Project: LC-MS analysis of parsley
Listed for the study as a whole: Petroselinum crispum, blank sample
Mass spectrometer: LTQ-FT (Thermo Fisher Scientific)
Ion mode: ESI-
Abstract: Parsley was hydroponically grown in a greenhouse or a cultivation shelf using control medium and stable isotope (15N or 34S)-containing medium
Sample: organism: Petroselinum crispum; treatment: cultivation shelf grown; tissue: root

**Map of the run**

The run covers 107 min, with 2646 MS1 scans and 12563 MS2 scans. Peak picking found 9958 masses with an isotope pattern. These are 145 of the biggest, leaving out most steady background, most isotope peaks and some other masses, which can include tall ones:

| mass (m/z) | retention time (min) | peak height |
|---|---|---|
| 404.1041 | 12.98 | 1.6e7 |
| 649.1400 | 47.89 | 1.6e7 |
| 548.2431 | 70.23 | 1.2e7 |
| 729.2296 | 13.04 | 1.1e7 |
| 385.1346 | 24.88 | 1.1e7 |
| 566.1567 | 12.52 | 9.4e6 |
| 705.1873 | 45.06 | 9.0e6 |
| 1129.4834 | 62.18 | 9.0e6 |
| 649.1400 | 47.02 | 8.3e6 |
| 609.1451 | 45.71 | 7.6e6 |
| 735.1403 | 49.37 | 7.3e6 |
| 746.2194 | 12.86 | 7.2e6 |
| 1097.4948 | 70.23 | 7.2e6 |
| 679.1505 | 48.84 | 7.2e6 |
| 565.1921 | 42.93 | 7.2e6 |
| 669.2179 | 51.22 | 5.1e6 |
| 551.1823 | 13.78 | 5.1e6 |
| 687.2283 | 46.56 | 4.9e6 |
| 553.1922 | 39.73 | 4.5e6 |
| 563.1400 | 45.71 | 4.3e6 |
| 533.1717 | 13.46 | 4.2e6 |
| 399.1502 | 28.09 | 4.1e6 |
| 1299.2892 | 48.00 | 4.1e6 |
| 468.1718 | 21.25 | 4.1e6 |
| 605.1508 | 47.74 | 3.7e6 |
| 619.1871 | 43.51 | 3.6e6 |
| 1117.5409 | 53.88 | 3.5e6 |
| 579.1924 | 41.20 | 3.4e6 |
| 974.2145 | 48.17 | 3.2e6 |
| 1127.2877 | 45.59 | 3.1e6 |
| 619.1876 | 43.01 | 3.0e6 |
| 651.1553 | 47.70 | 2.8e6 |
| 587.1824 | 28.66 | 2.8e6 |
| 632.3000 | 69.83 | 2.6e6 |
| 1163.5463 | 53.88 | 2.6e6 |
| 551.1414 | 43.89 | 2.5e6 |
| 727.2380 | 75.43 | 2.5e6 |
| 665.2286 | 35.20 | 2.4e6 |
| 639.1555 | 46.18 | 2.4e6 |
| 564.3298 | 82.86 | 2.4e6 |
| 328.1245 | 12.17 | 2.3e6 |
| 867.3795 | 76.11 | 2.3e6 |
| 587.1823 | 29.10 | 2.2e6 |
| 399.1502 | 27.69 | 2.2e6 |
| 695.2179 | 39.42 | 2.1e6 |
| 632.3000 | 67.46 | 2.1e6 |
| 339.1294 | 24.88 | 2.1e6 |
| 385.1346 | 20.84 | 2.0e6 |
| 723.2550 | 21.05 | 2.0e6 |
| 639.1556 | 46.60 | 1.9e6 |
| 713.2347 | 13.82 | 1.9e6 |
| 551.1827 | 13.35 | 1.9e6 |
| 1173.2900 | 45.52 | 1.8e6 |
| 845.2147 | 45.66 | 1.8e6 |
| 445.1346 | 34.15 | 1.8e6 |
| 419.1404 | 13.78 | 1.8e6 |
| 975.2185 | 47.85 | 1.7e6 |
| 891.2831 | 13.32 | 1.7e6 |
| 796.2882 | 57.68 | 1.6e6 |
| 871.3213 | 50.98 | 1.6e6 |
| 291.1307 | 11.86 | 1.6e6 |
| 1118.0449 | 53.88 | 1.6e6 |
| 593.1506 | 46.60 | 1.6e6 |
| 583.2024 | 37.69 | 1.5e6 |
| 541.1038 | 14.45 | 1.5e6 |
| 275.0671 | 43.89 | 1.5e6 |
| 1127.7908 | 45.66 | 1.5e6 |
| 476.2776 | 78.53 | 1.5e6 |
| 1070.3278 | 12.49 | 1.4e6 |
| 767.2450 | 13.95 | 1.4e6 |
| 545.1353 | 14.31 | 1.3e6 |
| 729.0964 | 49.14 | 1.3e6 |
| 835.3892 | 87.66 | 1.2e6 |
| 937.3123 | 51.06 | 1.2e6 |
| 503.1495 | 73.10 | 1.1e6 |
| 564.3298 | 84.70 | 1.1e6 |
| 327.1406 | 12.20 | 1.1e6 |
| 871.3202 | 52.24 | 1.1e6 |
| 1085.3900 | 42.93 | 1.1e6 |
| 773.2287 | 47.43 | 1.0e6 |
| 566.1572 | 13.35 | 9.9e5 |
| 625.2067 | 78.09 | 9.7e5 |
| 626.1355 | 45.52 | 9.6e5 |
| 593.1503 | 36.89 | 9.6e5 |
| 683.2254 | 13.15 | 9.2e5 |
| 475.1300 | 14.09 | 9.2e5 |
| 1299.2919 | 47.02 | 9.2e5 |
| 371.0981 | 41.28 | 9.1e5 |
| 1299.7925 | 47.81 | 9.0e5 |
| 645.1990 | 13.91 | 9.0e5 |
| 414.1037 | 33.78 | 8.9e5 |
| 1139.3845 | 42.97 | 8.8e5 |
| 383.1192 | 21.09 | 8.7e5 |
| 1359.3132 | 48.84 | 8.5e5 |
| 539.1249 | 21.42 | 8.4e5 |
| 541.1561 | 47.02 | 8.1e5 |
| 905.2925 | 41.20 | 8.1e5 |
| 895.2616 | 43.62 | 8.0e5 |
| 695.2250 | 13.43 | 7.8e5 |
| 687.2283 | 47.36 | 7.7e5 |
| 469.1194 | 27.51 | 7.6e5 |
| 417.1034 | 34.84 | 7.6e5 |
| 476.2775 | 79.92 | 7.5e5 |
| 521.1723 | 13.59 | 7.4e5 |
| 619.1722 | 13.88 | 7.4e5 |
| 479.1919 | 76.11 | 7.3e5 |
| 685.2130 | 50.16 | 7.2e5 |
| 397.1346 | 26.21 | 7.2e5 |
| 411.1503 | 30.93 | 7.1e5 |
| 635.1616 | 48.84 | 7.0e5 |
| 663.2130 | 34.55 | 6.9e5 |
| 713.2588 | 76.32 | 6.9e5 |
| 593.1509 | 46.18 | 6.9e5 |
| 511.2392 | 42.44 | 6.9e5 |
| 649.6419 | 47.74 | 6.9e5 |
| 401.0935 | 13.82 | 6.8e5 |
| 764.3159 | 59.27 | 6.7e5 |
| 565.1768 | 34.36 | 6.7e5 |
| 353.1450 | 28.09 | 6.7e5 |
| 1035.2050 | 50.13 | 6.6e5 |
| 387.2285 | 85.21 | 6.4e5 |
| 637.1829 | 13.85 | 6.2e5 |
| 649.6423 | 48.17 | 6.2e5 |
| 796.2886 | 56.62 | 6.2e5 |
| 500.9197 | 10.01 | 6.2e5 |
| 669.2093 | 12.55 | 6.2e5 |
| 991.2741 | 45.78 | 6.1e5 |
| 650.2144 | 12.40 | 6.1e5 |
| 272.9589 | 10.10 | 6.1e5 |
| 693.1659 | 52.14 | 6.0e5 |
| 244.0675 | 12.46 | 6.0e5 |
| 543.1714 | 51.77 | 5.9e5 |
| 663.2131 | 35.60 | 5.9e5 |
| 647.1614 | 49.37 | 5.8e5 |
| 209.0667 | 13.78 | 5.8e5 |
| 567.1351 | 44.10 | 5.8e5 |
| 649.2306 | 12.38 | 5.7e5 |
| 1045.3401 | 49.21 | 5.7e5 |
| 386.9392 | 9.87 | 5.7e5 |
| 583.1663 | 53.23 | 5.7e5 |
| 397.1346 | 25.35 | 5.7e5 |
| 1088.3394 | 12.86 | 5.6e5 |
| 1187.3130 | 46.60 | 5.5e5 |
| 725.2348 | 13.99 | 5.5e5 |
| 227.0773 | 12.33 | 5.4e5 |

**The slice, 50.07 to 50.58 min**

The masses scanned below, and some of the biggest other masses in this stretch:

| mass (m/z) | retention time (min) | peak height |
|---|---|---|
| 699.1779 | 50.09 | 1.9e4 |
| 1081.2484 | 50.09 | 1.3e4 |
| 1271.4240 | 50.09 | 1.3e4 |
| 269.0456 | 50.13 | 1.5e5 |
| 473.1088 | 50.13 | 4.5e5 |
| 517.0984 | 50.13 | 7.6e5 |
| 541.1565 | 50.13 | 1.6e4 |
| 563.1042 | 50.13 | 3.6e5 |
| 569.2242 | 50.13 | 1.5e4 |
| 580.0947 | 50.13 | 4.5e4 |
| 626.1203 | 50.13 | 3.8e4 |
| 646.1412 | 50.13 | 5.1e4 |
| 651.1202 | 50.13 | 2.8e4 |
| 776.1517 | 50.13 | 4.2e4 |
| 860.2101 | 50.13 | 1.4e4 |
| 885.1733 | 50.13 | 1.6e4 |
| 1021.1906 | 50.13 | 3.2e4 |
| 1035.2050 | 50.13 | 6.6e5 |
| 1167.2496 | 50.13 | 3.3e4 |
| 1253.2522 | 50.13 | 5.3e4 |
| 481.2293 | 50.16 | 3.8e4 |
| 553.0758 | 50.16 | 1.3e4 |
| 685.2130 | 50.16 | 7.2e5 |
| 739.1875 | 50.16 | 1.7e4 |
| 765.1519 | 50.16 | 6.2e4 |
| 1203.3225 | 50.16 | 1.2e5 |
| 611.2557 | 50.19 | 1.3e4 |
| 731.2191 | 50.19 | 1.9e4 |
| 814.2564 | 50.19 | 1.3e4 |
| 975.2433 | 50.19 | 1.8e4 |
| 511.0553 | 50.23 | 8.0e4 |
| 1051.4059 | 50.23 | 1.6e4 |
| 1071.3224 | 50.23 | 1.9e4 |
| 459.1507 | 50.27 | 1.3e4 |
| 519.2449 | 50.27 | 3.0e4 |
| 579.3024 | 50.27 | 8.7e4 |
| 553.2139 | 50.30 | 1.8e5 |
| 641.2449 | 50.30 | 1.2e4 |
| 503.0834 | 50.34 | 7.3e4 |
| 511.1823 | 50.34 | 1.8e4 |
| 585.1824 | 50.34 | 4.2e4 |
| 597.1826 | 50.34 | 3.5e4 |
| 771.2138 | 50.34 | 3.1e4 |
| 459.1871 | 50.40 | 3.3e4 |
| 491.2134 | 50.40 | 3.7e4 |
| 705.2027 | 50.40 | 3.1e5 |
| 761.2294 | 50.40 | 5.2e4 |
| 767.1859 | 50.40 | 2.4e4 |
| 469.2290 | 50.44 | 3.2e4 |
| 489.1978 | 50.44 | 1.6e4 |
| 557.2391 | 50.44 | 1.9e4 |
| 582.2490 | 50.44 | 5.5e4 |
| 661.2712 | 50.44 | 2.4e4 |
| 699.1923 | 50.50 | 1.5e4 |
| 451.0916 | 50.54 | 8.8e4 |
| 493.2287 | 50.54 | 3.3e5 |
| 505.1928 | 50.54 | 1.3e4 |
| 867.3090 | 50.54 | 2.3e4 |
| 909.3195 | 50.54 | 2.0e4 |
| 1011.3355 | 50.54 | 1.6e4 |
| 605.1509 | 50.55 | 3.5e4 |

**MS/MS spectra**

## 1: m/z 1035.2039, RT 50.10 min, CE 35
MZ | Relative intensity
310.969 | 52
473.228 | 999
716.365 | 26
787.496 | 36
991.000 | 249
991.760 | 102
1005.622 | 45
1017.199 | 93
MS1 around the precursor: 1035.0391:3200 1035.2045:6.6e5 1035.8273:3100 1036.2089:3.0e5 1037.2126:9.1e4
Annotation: Ion formula probably C48H43O26-.
Peaks: m/z 473.228 C37H29-

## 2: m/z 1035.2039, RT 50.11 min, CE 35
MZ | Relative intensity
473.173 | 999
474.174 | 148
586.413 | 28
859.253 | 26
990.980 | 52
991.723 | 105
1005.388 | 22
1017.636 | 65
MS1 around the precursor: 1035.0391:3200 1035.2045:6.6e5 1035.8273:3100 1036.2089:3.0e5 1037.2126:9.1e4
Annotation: Ion formula probably C48H43O26-. A better scan would help confirm this.

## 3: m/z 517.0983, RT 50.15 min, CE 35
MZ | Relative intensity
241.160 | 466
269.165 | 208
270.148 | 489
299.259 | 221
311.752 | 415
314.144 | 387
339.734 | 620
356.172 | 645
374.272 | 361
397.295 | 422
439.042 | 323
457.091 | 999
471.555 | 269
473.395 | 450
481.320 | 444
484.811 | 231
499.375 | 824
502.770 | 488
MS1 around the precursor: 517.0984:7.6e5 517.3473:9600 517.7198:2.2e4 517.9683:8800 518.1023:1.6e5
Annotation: Ion formula probably C24H21O13-. This ion alone may not settle the call. Some main peaks are unassigned, so the spectrum may be mixed.

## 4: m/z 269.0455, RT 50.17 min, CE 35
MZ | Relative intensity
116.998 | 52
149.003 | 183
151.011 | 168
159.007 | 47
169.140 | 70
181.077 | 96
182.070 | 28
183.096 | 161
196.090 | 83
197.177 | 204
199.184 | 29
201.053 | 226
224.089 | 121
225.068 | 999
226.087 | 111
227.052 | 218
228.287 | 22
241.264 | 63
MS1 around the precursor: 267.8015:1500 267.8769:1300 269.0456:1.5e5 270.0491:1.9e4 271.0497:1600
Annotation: Ion formula probably C15H9O5-. Some main peaks are unassigned, so the spectrum may be mixed.

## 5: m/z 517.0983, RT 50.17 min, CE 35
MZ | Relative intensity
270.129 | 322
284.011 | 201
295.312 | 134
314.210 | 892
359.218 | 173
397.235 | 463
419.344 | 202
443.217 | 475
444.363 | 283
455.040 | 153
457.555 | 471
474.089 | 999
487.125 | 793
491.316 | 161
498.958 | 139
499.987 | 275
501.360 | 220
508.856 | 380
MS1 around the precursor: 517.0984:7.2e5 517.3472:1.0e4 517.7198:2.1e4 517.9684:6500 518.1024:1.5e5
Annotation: Ion formula probably C24H21O13-. This ion alone may not settle the call. Some main peaks are unassigned, so the spectrum may be mixed.

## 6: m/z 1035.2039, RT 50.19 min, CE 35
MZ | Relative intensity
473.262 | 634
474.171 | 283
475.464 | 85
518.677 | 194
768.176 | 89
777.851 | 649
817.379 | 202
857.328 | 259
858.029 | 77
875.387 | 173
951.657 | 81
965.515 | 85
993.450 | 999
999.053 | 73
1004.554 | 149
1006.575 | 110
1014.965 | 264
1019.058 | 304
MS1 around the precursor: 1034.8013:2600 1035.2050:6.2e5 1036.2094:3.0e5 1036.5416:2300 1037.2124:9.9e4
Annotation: Ion formula probably C48H43O26-. A better scan would help confirm this. Some main peaks are unassigned, so the spectrum may be mixed.

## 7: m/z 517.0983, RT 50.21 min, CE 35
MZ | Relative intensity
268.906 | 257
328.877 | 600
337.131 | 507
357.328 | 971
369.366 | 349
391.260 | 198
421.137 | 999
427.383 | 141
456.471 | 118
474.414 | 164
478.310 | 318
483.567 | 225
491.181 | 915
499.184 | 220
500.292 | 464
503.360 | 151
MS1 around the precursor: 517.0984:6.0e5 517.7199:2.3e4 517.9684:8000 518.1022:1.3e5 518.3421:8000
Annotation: Ion formula probably C24H21O13-. This ion alone may not settle the call. Some main peaks are unassigned, so the spectrum may be mixed.

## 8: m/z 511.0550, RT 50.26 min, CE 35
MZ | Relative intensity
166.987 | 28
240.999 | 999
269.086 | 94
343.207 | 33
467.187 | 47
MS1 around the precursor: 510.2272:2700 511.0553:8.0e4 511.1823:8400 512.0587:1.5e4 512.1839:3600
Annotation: Ion formula probably C21H19O13S-.
Candidates for C21H20O13S [M-H]-, with the chance of each: Thalassiolin C, O=c1cc(-c2ccc(O)cc2)oc2cc(OC3OC(CO)C(O)C(O)C3OS(=O)(=O)O)cc(O)c12 (0.16); other (0.84)
Peaks: m/z 240.999 C9H5O8-

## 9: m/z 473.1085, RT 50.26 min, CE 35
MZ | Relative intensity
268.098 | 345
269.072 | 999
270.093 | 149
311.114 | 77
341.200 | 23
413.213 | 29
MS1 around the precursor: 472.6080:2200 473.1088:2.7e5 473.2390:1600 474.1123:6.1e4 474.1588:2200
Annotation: Ion formula probably C23H21O11-. May be an in-source fragment. Some main peaks are unassigned, so the spectrum may be mixed.

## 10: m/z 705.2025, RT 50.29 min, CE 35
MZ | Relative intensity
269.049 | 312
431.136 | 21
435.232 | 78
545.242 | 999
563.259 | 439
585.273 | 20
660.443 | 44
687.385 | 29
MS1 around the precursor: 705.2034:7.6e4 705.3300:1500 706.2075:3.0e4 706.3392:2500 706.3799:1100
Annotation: Composition C33H37O17-; not identified further. A better scan would help confirm this.

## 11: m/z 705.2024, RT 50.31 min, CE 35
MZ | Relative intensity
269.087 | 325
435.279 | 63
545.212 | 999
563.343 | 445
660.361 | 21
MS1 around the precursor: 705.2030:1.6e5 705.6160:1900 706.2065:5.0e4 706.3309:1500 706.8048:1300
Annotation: Composition C33H37O17-; not identified further. A better scan would help confirm this. Some main peaks are unassigned, so the spectrum may be mixed.

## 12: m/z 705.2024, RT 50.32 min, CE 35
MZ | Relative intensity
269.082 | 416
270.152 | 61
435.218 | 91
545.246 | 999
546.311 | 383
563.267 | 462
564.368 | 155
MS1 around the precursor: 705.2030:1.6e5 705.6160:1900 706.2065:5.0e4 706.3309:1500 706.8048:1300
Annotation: Composition C33H37O17-; not identified further. A better scan would help confirm this. Some main peaks are unassigned, so the spectrum may be mixed.

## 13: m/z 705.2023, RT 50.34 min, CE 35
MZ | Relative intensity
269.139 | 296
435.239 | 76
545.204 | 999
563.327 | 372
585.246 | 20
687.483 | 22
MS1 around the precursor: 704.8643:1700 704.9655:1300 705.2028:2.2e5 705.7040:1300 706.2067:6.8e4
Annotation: Likely formula C33H38O17 ([M-H]-, ion C33H37O17-). A better scan would help confirm this.
Peaks: m/z 545.204 C28H33O11-; m/z 269.139 C14H21O5-

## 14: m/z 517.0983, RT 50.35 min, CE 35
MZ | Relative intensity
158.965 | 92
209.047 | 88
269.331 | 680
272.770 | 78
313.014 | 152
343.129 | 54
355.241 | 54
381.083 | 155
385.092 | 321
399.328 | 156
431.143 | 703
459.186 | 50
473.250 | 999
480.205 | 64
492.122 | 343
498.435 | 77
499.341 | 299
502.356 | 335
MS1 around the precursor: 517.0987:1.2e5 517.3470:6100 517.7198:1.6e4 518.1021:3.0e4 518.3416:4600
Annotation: Ion formula probably C24H21O13-. Some main peaks are unassigned, so the spectrum may be mixed.

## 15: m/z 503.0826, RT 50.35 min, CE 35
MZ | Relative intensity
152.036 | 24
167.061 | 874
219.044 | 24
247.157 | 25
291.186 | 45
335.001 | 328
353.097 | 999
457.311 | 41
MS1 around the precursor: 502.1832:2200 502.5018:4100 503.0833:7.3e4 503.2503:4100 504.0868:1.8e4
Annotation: Ion formula probably C23H19O13-. This ion alone may not settle the call. Some main peaks are unassigned, so the spectrum may be mixed.

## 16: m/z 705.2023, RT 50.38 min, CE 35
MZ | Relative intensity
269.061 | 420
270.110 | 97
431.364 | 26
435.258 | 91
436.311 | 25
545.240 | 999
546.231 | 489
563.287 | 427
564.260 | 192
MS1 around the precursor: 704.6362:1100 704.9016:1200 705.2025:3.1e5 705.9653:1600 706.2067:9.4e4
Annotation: Composition C33H37O17-; not identified further. A better scan would help confirm this.

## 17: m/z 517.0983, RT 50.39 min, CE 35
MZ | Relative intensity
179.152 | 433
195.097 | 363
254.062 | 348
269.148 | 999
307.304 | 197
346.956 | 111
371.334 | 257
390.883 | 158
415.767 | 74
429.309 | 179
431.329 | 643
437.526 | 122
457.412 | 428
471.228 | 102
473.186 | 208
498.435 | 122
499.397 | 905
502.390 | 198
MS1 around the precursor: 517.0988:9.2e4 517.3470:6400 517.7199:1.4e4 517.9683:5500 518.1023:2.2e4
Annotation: Ion formula probably C24H21O13-. A better scan would help confirm this. Some main peaks are unassigned, so the spectrum may be mixed.

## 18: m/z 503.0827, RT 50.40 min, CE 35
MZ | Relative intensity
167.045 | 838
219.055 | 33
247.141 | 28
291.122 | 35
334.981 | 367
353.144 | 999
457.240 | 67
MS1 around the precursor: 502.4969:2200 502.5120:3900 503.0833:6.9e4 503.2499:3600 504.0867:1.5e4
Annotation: Ion formula probably C23H19O13-. This ion alone may not settle the call. Some main peaks are unassigned, so the spectrum may be mixed.

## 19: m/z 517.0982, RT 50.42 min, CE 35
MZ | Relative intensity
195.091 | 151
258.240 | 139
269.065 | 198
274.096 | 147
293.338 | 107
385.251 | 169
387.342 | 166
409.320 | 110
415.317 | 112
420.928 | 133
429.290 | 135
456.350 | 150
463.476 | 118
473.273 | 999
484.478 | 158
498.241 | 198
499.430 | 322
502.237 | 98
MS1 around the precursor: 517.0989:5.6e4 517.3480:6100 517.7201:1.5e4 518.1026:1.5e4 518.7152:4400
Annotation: Ion formula probably C24H21O13-. A better scan would help confirm this. Some main peaks are unassigned, so the spectrum may be mixed.

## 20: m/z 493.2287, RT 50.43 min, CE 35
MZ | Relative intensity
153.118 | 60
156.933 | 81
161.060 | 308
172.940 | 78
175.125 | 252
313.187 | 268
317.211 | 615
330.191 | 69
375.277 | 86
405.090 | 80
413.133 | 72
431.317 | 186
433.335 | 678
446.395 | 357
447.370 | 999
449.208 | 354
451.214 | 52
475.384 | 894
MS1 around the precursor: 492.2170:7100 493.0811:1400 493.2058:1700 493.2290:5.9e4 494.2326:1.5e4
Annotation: Composition C22H37O12-; not identified further. A better scan would help confirm this. Some main peaks are unassigned, so the spectrum may be mixed.

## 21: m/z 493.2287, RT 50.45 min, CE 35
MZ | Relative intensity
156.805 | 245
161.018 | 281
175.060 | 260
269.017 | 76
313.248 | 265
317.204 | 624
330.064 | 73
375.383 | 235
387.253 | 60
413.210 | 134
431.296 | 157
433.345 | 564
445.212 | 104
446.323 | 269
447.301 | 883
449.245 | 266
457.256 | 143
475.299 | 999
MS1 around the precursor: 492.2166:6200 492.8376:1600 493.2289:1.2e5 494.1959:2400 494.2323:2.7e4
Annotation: Composition C22H37O12-; not identified further. A better scan would help confirm this. Some main peaks are unassigned, so the spectrum may be mixed.

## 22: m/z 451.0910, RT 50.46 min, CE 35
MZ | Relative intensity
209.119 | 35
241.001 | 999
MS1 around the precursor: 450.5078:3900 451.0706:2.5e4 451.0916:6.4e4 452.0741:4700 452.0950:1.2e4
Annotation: Ion formula probably C17H23O12S-.
Peaks: m/z 241.001 C6H9O8S-

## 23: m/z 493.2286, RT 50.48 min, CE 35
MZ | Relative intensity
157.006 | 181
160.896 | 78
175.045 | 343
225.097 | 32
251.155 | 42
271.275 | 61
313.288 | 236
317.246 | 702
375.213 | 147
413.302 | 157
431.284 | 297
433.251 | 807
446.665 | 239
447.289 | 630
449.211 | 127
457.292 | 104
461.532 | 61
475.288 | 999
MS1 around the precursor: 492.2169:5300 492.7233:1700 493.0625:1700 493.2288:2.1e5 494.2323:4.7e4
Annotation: Composition C22H37O12-; not identified further. A better scan would help confirm this. Some main peaks are unassigned, so the spectrum may be mixed.

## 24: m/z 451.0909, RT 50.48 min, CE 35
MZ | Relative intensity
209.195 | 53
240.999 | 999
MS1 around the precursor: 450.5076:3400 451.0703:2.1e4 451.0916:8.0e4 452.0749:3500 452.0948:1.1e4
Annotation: Ion formula probably C17H23O12S-. A better scan would help confirm this.
Peaks: m/z 240.999 C9H5O8-

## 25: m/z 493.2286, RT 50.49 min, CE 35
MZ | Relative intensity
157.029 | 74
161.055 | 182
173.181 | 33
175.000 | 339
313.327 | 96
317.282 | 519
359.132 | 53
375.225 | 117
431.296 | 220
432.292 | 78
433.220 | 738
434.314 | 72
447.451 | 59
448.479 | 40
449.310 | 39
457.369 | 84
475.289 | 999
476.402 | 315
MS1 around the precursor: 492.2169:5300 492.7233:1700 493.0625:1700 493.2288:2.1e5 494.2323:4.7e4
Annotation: Composition C22H37O12-; not identified further. A better scan would help confirm this. Some main peaks are unassigned, so the spectrum may be mixed.

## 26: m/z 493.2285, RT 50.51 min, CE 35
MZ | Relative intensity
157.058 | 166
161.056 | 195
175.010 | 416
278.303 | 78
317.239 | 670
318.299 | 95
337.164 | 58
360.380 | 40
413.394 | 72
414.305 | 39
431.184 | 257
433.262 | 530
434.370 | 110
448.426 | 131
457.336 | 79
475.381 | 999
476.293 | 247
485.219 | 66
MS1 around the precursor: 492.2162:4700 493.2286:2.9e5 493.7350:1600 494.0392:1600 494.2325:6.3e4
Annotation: Composition C22H37O12-; not identified further. A better scan would help confirm this. Some main peaks are unassigned, so the spectrum may be mixed.

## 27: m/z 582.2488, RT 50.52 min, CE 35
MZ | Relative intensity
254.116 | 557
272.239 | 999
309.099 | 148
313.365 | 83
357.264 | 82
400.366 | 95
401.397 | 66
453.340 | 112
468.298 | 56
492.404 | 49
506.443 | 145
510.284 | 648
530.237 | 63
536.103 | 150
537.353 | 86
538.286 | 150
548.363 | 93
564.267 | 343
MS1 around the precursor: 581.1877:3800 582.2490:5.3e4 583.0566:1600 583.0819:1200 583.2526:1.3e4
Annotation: Formula candidates: C27H40N3O9S- 0.09.

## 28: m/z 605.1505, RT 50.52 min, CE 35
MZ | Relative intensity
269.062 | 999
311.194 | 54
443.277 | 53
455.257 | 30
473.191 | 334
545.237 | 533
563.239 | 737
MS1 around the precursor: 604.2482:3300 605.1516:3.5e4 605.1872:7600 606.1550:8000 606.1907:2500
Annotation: Ion formula probably C28H29O15-. Some main peaks are unassigned, so the spectrum may be mixed.

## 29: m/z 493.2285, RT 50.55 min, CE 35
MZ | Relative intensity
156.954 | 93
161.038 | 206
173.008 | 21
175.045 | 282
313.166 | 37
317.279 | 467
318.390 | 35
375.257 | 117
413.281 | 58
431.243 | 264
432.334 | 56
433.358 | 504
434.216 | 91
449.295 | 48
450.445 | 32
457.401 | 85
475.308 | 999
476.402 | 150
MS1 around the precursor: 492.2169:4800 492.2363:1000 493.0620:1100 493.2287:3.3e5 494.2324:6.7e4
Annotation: Composition C22H37O12-; not identified further. A better scan would help confirm this. Some main peaks are unassigned, so the spectrum may be mixed.

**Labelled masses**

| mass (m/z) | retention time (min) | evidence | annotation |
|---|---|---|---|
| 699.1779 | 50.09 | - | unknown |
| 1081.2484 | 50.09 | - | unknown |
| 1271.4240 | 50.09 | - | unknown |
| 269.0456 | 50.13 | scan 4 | tentatively C15H9O5- (the spectrum may be mixed) |
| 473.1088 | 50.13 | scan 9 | tentatively C23H21O11- (the spectrum may be mixed) |
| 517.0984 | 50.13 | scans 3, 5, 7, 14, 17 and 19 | tentatively C24H21O13- (the spectrum may be mixed), which with 563.1042, 553.0758 and 580.0947 fits [M-H]- of C24H22O13 |
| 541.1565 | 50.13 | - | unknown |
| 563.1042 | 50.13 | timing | probably [M+HCOO]- of the molecule that gives 517.0984 (tentatively C24H22O13) |
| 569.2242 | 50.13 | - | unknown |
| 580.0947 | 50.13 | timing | probably [M+NO3]- of the molecule that gives 517.0984 (tentatively C24H22O13) |
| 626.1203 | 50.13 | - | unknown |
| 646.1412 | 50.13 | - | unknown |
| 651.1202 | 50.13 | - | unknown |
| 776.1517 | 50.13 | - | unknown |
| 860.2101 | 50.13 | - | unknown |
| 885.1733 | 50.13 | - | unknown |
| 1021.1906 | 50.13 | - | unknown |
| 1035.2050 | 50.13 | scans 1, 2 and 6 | tentatively C48H43O26- |
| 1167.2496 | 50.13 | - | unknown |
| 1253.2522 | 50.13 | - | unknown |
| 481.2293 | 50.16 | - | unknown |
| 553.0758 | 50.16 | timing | probably [M+Cl]- of the molecule that gives 517.0984 (tentatively C24H22O13) |
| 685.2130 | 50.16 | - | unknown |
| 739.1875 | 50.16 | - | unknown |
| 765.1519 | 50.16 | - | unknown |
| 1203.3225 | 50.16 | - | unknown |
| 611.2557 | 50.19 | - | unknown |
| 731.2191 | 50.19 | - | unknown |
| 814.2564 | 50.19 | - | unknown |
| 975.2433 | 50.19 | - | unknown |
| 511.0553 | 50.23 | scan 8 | tentatively C21H19O13S- |
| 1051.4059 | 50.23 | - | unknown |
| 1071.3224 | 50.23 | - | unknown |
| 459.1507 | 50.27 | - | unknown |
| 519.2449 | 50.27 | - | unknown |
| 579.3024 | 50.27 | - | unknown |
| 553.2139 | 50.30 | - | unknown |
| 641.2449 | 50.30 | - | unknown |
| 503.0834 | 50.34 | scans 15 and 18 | tentatively C23H19O13- (the spectrum may be mixed) |
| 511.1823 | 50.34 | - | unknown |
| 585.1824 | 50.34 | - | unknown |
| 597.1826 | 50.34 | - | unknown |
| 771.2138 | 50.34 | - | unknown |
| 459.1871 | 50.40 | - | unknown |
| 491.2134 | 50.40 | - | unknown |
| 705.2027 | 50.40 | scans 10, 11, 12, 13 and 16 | probably C33H38O17 [M-H]- |
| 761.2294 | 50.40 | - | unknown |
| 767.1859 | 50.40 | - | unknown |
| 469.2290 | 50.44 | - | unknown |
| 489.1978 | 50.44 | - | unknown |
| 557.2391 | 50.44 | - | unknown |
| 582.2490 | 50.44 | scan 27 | unknown |
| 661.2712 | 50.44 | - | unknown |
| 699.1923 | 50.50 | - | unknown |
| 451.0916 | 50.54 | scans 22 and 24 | tentatively C17H23O12S- |
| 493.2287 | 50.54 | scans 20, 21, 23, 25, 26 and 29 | probably C22H37O12- (the spectrum may be mixed) |
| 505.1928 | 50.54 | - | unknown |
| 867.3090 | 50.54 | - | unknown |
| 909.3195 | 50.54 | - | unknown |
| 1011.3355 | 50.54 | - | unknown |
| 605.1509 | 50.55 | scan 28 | tentatively C28H29O15- (the spectrum may be mixed) |

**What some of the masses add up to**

- At 50.13 min, 4 masses probably come from one molecule, C24H22O13: 517.0984 [M-H]-, 563.1042 [M+HCOO]-, 553.0758 [M+Cl]- and 580.0947 [M+NO3]-.